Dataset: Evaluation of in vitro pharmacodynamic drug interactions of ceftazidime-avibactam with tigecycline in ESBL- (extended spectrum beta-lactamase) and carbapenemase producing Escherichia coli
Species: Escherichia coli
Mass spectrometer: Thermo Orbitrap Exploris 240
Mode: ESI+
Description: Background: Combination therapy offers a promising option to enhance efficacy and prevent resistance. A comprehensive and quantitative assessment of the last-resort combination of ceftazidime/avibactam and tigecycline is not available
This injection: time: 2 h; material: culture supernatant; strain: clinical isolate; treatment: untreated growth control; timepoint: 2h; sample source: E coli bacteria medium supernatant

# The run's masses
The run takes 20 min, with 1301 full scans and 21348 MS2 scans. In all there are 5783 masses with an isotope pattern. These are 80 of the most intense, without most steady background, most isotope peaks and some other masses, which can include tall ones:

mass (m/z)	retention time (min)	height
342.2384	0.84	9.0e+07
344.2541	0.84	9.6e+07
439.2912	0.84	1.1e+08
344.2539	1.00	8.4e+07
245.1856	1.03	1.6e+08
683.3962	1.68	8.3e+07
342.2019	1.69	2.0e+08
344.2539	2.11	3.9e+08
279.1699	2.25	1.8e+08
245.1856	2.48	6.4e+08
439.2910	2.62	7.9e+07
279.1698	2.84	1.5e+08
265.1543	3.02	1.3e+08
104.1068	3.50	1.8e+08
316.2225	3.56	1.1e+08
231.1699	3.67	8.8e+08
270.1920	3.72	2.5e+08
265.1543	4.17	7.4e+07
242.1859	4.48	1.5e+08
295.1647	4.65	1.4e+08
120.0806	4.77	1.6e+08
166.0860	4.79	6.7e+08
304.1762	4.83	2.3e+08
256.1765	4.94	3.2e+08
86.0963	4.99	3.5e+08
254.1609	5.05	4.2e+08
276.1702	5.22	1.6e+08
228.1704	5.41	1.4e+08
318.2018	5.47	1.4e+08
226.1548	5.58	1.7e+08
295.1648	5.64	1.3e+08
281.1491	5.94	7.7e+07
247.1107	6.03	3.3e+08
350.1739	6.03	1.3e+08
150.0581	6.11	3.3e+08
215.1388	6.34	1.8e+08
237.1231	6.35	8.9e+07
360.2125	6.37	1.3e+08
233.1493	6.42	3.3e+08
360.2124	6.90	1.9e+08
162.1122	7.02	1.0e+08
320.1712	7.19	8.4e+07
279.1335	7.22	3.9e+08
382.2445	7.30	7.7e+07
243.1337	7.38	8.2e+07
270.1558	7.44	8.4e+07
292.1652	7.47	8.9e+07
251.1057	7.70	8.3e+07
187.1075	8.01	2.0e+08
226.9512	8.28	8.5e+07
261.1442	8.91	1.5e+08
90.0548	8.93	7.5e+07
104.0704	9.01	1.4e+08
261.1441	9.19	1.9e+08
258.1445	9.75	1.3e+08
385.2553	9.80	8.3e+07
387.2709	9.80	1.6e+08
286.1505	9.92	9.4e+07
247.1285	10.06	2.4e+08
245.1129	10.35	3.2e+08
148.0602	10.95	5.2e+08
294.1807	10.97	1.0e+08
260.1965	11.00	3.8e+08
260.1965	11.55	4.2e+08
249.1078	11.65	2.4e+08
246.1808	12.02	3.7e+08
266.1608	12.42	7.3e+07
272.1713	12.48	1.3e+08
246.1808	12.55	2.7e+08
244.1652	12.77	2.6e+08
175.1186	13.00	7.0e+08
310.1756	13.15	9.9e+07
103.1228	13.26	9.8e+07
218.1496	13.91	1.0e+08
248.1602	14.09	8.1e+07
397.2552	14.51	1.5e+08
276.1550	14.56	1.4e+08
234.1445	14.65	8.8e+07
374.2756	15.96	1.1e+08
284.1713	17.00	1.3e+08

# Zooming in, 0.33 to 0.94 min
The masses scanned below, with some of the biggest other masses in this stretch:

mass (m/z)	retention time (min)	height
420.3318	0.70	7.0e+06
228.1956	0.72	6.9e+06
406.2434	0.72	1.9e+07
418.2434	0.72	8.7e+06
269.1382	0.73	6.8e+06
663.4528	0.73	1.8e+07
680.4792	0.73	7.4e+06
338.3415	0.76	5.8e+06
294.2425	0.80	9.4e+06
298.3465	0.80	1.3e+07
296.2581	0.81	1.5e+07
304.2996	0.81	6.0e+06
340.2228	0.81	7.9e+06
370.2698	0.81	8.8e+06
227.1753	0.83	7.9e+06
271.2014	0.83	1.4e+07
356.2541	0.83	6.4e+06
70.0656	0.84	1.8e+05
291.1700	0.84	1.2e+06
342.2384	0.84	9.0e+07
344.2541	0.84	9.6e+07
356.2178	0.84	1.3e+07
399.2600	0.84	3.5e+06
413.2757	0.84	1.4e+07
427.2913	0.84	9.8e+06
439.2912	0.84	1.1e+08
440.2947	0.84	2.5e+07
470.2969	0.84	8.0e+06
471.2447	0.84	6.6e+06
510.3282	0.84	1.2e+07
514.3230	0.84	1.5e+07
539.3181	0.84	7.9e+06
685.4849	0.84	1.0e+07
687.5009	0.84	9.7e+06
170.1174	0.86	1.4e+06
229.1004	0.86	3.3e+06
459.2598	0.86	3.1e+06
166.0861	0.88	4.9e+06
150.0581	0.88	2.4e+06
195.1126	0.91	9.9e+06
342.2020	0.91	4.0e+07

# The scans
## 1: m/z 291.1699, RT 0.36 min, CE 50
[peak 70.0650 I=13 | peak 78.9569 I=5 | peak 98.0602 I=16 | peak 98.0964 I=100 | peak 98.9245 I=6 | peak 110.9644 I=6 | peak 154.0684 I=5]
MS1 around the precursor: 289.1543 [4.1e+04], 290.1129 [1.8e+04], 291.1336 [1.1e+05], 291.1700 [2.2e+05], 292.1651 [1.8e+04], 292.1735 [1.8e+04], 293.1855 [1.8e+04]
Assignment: Tentatively ethyl piperidinoacetylaminobenzoate, CCOC(=O)c1ccc(NC(=O)CN2CCCCC2)cc1 or a related isomer (C16H22N2O3, [M+H]+). Confidence 0.52.
Structure candidates for C16H22N2O3 [M+H]+, most likely first: ethyl piperidinoacetylaminobenzoate, CCOC(=O)c1ccc(NC(=O)CN2CCCCC2)cc1 0.37 | CN1CCCCC1C(=O)NC(Cc1ccccc1)C(=O)O 0.05 | other 0.58
Peak formulas, by exact mass: 70.0650: C4H8N+ | 98.0602: C5H8NO+ | 98.0964: C6H12N+

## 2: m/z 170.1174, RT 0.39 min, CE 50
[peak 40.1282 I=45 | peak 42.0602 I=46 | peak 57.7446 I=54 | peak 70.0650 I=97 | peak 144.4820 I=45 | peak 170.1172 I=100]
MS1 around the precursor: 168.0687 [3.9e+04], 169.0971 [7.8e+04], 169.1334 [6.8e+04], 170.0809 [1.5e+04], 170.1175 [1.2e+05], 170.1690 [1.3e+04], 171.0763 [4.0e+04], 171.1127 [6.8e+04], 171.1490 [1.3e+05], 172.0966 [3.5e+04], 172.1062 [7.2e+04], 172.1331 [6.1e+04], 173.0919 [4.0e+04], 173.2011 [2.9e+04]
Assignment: The ion is C9H16NO2+. This scan alone may not settle the call.

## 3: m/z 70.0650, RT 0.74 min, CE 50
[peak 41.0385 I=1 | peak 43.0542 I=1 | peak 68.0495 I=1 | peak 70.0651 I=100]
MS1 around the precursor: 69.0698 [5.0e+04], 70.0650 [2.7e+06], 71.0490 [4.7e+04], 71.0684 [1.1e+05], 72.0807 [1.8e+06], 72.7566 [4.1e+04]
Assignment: This mass peaks at the same time as that of scan 2, whose fragments include this mass, so it may be a piece formed before the scan. Without that clue: The ion is C4H8N+. Confidence 0.99.
Peak formulas, by exact mass: 41.0385: C3H5+ loss of CH3N | 43.0542: C3H7+ loss of HCN | 70.0651: C4H8N+ precursor

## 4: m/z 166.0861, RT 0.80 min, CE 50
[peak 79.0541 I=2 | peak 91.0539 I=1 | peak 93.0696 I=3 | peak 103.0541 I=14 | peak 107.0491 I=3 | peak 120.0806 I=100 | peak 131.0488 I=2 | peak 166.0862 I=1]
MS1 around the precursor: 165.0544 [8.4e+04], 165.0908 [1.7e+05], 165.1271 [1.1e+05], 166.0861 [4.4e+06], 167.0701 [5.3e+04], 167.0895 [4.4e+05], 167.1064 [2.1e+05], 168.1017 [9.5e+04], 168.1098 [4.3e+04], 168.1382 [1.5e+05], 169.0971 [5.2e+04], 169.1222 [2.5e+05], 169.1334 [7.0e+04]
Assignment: Putatively Phenylalanine (C9H11NO2, [M+H]+): NC(Cc1ccccc1)C(=O)O.
Peak formulas, by exact mass: 79.0541: C6H7+ loss of C3H5NO2 | 91.0539: C7H7+ loss of C2H5NO2 | 93.0696: C7H9+ loss of C2H3NO2 | 103.0541: C8H7+ loss of CH5NO2 | 107.0491: C7H7O+ loss of C2H5NO | 120.0806: C8H10N+ loss of CH2O2 | 131.0488: C9H7O+ loss of H2O + NH3 | 166.0862: C9H12NO2+ precursor

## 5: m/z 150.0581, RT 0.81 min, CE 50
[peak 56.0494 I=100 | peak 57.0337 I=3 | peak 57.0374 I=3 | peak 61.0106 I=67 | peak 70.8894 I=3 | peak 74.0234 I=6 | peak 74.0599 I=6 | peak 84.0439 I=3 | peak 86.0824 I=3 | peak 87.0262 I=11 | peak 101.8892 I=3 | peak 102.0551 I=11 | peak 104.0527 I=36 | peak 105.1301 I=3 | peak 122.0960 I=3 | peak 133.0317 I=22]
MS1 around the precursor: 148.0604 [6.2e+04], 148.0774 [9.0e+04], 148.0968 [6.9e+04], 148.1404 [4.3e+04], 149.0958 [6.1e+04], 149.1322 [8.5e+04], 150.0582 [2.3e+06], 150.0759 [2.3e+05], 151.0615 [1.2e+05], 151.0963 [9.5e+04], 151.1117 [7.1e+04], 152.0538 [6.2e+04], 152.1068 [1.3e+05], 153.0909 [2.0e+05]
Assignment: [M+H]+ of Methionine (C5H11NO2S); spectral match. CSCCC(N)C(=O)O A positional isomer or stereoisomer could give the same spectrum.
Peak formulas, by exact mass: 56.0494: C3H6N+ loss of C2H6O2S | 57.0337: C3H5O+ loss of C2H7NOS | 61.0106: C2H5S+ loss of C3H7NO2 | 74.0234: C2H4NO2+ loss of C3H8S | 74.0599: C3H8NO+ loss of C2H4OS | 84.0439: C4H6NO+ | 87.0262: C4H7S+ loss of CH5NO2 | 102.0551: C4H8NO2+ loss of CH4S | 104.0527: C4H10NS+ loss of CH2O2 | 133.0317: C5H9O2S+ loss of NH3

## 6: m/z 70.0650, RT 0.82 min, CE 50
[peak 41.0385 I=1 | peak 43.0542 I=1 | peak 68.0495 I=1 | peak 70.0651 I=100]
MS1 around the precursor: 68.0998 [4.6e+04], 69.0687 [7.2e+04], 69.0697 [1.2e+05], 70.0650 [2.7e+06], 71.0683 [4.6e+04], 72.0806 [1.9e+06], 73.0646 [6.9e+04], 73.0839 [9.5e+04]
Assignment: This mass peaks at the same time as that of scan 2, whose fragments include this mass, so it may be a piece formed before the scan. Without that clue: The ion is C4H8N+. Possibly formed in the source. Confidence 0.99.
Peak formulas, by exact mass: 41.0385: C3H5+ loss of CH3N | 43.0542: C3H7+ loss of HCN | 70.0651: C4H8N+ precursor

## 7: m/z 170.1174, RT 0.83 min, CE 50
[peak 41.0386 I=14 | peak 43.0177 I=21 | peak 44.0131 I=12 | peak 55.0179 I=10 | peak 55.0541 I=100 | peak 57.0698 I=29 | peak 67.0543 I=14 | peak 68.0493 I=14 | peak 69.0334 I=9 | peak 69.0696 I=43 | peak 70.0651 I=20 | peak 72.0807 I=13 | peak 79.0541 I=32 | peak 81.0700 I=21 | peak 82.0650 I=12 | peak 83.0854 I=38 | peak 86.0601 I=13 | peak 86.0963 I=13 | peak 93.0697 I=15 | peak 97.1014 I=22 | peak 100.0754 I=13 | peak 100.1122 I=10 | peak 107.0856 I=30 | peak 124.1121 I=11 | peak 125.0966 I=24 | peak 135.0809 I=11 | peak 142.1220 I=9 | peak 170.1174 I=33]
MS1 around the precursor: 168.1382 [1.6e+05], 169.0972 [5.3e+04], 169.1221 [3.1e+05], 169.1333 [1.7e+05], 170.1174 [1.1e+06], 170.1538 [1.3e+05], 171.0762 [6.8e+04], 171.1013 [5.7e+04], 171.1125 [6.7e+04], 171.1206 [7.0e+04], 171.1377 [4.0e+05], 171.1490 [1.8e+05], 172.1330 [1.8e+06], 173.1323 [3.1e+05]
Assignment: Level 3: related to the [M+H-H2O]+ ion of Azelaic acid, O=C(O)CCCCCCCC(=O)O, with +HN -O (-0.9840 Da). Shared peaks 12, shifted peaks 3. Ion formula C9H16NO2+. Treat the relationship as a lead only.
Peak formulas, by exact mass: 55.0179: C3H3O+ | 55.0541: C4H7+ | 67.0543: C5H7+ | 68.0493: C4H6N+ | 69.0334: C4H5O+ | 69.0696: C5H9+ | 79.0541: C6H7+ loss of C3H9NO2 | 81.0700: C6H9+ loss of C3H7NO2 | 82.0650: C5H8N+ loss of C4H8O2 | 83.0854: C6H11+ loss of C3H5NO2 | 86.0601: C4H8NO+ loss of C5H8O | 93.0697: C7H9+ loss of C2H7NO2 | 97.1014: C7H13+ loss of C2H3NO2 | 100.1122: C6H14N+ loss of C3H2O2 | 107.0856: C8H11+ loss of CH5NO2 | 124.1121: C8H14N+ loss of CH2O2 | 125.0966: C8H13O+ loss of CH3NO | 135.0809: C9H11O+ loss of H2O + NH3 | 170.1174: C9H16NO2+ precursor

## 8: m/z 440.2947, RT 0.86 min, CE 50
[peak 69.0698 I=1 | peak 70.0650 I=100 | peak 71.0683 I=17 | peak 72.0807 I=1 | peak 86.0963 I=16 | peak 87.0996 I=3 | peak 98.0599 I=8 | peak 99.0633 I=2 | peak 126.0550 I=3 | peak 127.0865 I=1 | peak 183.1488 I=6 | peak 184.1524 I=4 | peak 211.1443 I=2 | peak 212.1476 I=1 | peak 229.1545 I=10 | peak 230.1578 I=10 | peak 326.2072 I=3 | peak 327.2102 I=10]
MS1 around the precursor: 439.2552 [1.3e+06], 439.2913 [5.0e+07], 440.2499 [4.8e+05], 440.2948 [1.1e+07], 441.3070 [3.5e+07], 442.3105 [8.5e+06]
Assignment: C22H39N4O5+; most likely C22H38N4O5 as [M+H]+. No structure assigned. The selected precursor is its M+1 isotope peak. Confidence 0.93.

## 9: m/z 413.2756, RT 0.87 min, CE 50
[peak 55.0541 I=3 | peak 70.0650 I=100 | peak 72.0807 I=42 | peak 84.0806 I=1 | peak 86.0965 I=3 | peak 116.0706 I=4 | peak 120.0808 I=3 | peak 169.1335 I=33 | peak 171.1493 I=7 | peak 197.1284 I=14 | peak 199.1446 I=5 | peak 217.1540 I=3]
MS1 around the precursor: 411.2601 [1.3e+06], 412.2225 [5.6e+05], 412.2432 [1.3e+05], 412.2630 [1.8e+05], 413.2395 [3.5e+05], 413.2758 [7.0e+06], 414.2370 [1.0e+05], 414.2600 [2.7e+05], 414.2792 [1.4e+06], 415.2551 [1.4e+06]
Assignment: C20H37N4O5+; most likely C20H36N4O5 as [M+H]+. No structure assigned. Confidence 1.00.
Structure candidates for C20H36N4O5 [M+H]+, most likely first: CC(C)C(NC(=O)C(NC(=O)C(NC(=O)C1CCCN1)C(C)C)C(C)C)C(=O)O (in silico) 0.20 | other 0.80
Peak formulas, by exact mass: 70.0650: C4H8N+ | 72.0807: C4H10N+ | 116.0706: C5H10NO2+ | 169.1335: C9H17N2O+ | 171.1493: C9H19N2O+ | 197.1284: C10H17N2O2+ | 199.1446: C10H19N2O2+

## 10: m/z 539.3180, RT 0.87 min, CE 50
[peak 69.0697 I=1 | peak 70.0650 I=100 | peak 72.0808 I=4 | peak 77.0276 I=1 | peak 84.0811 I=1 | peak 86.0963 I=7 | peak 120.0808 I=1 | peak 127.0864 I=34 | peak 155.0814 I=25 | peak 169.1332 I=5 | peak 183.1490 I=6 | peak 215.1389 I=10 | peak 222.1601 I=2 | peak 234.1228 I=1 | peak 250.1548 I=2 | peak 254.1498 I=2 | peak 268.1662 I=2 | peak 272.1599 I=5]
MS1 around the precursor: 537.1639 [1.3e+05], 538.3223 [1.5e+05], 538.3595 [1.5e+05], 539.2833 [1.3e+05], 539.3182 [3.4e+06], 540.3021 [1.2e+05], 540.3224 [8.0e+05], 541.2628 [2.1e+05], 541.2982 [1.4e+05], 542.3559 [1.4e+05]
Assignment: Tentatively CCC(C)C(NC(=O)C1CCCN1C(=O)CN)C(=O)NCC(=O)N1CCCC1C(=O)NC(C(=O)O)C(C)C or a related isomer (C25H42N6O7, [M+H]+). Confidence 0.52.
Structure candidates for C25H42N6O7 [M+H]+, most likely first: CCC(C)C(NC(=O)C1CCCN1C(=O)CN)C(=O)NCC(=O)N1CCCC1C(=O)NC(C(=O)O)C(C)C 0.18 | CC(C)CC(NC(=O)C1CCCN1C(=O)CN)C(=O)NCC(=O)N1CCCC1C(=O)NC(C(=O)O)C(C)C (in silico) 0.05 | other 0.77
Peak formulas, by exact mass: 70.0650: C4H8N+ | 86.0963: C5H12N+ | 127.0864: C6H11N2O+ | 155.0814: C7H11N2O2+ | 169.1332: C9H17N2O+ | 183.1490: C10H19N2O+ | 215.1389: C10H19N2O3+ | 272.1599: C12H22N3O4+

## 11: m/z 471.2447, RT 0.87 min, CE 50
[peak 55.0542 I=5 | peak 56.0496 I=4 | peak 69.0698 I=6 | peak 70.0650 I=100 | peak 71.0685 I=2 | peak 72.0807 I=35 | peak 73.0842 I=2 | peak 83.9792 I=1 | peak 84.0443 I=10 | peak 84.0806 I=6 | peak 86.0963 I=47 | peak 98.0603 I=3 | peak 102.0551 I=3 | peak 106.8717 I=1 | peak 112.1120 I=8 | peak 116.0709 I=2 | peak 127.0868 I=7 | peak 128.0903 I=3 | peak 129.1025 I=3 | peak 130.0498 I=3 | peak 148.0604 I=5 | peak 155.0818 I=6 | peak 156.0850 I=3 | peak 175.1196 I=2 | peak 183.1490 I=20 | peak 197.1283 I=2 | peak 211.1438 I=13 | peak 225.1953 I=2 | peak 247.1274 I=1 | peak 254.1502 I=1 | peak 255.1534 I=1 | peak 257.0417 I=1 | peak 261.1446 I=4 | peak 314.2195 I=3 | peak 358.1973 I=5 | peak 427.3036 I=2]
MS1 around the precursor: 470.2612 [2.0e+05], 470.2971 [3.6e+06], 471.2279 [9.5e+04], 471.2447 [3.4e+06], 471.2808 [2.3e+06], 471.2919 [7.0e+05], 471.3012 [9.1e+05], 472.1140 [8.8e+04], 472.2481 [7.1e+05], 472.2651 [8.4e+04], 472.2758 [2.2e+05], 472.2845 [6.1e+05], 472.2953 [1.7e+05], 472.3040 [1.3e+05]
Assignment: C21H35N4O8+; most likely C21H34N4O8 as [M+H]+. No structure assigned. Confidence 0.87. The spectrum may be mixed.
Structure candidates for C21H34N4O8 [M+H]+, most likely first: CCC(C)C(NC(=O)C1CCC(=O)N1)C(=O)NC(C(=O)NC(CCC(=O)O)C(=O)O)C(C)C (in silico) 0.15 | CC(C)CC(NC(=O)C1CCC(=O)N1)C(=O)NC(C(=O)NC(CCC(=O)O)C(=O)O)C(C)C (in silico) 0.03 | other 0.82
Peak formulas, by exact mass: 55.0542: C4H7+ | 69.0698: C5H9+ | 70.0650: C4H8N+ | 72.0807: C4H10N+ | 84.0443: C4H6NO+ | 84.0806: C5H10N+ | 86.0963: C5H12N+ | 112.1120: C7H14N+ | 127.0868: C6H11N2O+ | 148.0604: C5H10NO4+ | 155.0818: C7H11N2O2+ | 183.1490: C10H19N2O+ | 211.1438: C11H19N2O2+ | 358.1973: C16H28N3O6+

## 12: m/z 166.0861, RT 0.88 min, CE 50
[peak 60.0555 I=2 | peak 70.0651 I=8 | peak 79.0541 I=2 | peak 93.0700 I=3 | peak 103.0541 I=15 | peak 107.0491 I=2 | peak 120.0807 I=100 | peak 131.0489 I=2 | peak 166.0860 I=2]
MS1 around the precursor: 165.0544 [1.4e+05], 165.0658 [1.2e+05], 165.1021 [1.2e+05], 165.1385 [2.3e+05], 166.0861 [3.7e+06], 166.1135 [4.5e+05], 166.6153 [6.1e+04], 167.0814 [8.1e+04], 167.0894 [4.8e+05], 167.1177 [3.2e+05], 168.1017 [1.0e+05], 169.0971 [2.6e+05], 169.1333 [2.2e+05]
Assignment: Phenylalanine, C9H11NO2, [M+H]+, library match (level 2). SMILES c1ccccc1CC(N)C(=O)O.
Peak formulas, by exact mass: 79.0541: C6H7+ loss of C3H5NO2 | 93.0700: C7H9+ loss of C2H3NO2 | 103.0541: C8H7+ loss of CH5NO2 | 107.0491: C7H7O+ loss of C2H5NO | 120.0807: C8H10N+ loss of CH2O2 | 131.0489: C9H7O+ loss of H2O + NH3 | 166.0860: C9H12NO2+ precursor

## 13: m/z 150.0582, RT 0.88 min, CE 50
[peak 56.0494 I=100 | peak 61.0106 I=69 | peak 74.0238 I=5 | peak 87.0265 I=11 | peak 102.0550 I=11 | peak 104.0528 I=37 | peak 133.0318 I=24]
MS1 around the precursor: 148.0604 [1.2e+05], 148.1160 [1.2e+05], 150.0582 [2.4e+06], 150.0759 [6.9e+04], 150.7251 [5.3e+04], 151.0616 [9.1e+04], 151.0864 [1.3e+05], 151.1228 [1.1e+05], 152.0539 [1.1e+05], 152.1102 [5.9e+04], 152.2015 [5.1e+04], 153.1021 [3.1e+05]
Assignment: [M+H]+, C5H11NO2S, CSCCC(N)C(=O)O, Methionine [level 2].
Peak formulas, by exact mass: 56.0494: C3H6N+ loss of C2H6O2S | 61.0106: C2H5S+ loss of C3H7NO2 | 74.0238: C2H4NO2+ loss of C3H8S | 87.0265: C4H7S+ loss of CH5NO2 | 102.0550: C4H8NO2+ loss of CH4S | 104.0528: C4H10NS+ loss of CH2O2 | 133.0318: C5H9O2S+ loss of NH3

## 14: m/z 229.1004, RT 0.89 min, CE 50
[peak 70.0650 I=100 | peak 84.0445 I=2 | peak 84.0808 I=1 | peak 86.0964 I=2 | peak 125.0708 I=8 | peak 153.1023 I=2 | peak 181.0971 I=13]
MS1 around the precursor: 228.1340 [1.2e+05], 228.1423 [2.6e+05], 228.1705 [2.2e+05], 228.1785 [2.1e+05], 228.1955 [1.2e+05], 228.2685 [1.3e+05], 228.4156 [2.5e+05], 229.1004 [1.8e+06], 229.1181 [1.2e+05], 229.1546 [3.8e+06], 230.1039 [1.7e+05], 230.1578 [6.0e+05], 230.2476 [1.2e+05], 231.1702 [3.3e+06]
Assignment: C10H17N2O2S+; most likely C10H16N2O2S as [M+H]+. No structure assigned. Confidence 0.96.
Structure candidates for C10H16N2O2S [M+H]+, most likely first: cyclo(methionylpropyl), CSCCC1NC(=O)C2CCCN2C1=O 0.49 | other 0.51
Peak formulas, by exact mass: 70.0650: C4H8N+ | 125.0708: C6H9N2O+ | 181.0971: C9H13N2O2+ loss of CH4S

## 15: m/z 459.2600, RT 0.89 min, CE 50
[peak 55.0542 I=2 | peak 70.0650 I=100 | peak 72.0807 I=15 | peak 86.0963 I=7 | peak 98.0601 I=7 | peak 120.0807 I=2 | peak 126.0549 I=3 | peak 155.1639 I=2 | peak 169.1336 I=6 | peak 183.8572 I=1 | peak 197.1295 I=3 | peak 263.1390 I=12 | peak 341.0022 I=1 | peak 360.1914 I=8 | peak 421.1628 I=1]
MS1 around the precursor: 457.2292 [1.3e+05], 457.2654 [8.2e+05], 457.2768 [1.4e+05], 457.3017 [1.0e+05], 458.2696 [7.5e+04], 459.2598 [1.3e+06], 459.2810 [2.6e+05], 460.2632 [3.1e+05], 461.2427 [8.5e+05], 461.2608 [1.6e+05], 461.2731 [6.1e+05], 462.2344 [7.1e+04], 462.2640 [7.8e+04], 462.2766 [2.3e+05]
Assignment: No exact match. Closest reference: Val-pro-pro, CC(C)C(N)C(=O)N1CCCC1C(=O)N1CCCC1C(=O)O ([M+H]+ 312.1918), shifted by +147.0684 (+C9H9NO). 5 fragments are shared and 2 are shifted. So [M+H]+ of C24H34N4O5.
Peak formulas, by exact mass: 55.0542: C4H7+ | 70.0650: C4H8N+ | 72.0807: C4H10N+ | 98.0601: C5H8NO+ | 169.1336: C9H17N2O+ | 263.1390: C14H19N2O3+ | 360.1914: C19H26N3O4+ loss of C5H9NO

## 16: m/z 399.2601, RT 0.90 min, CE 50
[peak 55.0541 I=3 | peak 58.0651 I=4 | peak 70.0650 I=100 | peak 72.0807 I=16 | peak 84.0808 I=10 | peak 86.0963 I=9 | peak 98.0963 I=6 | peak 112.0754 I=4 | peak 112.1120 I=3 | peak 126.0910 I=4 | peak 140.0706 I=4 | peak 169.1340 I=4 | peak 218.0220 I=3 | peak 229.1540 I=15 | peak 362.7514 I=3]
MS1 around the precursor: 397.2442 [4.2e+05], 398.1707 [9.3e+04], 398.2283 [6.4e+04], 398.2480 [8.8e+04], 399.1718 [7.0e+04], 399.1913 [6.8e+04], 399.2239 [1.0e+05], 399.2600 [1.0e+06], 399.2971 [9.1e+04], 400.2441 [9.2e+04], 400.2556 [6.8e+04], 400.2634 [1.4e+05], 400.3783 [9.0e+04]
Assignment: C19H35N4O5+; most likely C19H34N4O5 as [M+H]+. No structure assigned. Confidence 0.97.
Structure candidates for C19H34N4O5 [M+H]+, most likely first: CCC(C)C(NC(=O)C1CCCN1C(=O)C(NC(=O)C(C)N)C(C)C)C(=O)O 0.18 | CC(C)CC(NC(=O)C1CCCN1C(=O)C(NC(=O)C(C)N)C(C)C)C(=O)O (in silico) 0.04 | other 0.78
Peak formulas, by exact mass: 58.0651: C3H8N+ | 70.0650: C4H8N+ | 72.0807: C4H10N+ | 84.0808: C5H10N+ | 86.0963: C5H12N+ | 98.0963: C6H12N+ | 229.1540: C11H21N2O3+

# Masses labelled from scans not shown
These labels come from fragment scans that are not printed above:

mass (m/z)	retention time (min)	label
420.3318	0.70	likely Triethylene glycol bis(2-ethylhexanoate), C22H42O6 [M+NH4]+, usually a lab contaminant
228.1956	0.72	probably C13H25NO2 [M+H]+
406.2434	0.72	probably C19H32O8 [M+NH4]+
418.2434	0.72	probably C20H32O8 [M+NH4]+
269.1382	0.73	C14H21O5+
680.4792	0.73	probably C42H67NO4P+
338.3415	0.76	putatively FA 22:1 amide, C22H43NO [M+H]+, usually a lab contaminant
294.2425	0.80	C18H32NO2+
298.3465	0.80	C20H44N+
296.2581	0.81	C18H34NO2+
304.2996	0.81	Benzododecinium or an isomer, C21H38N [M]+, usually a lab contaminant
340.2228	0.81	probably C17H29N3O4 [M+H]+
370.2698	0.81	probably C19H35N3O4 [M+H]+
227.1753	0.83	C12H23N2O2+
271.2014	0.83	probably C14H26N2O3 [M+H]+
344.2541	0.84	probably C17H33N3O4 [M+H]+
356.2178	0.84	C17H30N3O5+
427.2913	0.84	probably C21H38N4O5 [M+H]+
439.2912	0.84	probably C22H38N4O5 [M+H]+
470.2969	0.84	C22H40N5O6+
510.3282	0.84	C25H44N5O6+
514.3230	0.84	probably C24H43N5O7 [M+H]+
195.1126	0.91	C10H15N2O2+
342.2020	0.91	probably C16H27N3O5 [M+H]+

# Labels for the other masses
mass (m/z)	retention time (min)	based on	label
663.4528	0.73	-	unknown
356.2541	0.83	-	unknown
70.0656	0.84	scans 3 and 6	C4H8N+
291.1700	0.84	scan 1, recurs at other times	tentatively ethyl piperidinoacetylaminobenzoate or an isomer, C16H22N2O3 [M+H]+ (perhaps background, or a peak's tail)
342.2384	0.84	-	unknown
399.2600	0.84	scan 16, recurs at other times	probably C19H34N4O5 [M+H]+ (perhaps background, or a peak's tail)
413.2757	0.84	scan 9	probably C20H36N4O5 [M+H]+
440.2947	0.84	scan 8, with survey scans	probably an isotope peak of 439.2912
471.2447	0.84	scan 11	probably C21H34N4O8 [M+H]+ (the spectrum may be mixed)
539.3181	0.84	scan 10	tentatively CCC(C)C(NC(=O)C1CCCN1C(=O)CN)C(=O)NCC(=O)N1CCCC1C(=O)NC(C(=O)O)C(C)C or an isomer, C25H42N6O7 [M+H]+
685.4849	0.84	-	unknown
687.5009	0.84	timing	probably [2M+H]+ of the molecule that gives 344.2541 (C17H33N3O4)
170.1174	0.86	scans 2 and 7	probably C9H16NO2+
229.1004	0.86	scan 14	probably C10H16N2O2S [M+H]+
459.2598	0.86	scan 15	probably C24H34N4O5 [M+H]+
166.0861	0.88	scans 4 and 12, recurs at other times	putatively Phenylalanine, C9H11NO2 [M+H]+ (perhaps background, or a peak's tail)
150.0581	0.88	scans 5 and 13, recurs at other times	putatively Methionine, C5H11NO2S [M+H]+ (perhaps background, or a peak's tail)

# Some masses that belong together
- At 0.84 min, 2 masses probably come from one molecule, C17H33N3O4: 344.2541 [M+H]+ and 687.5009 [2M+H]+.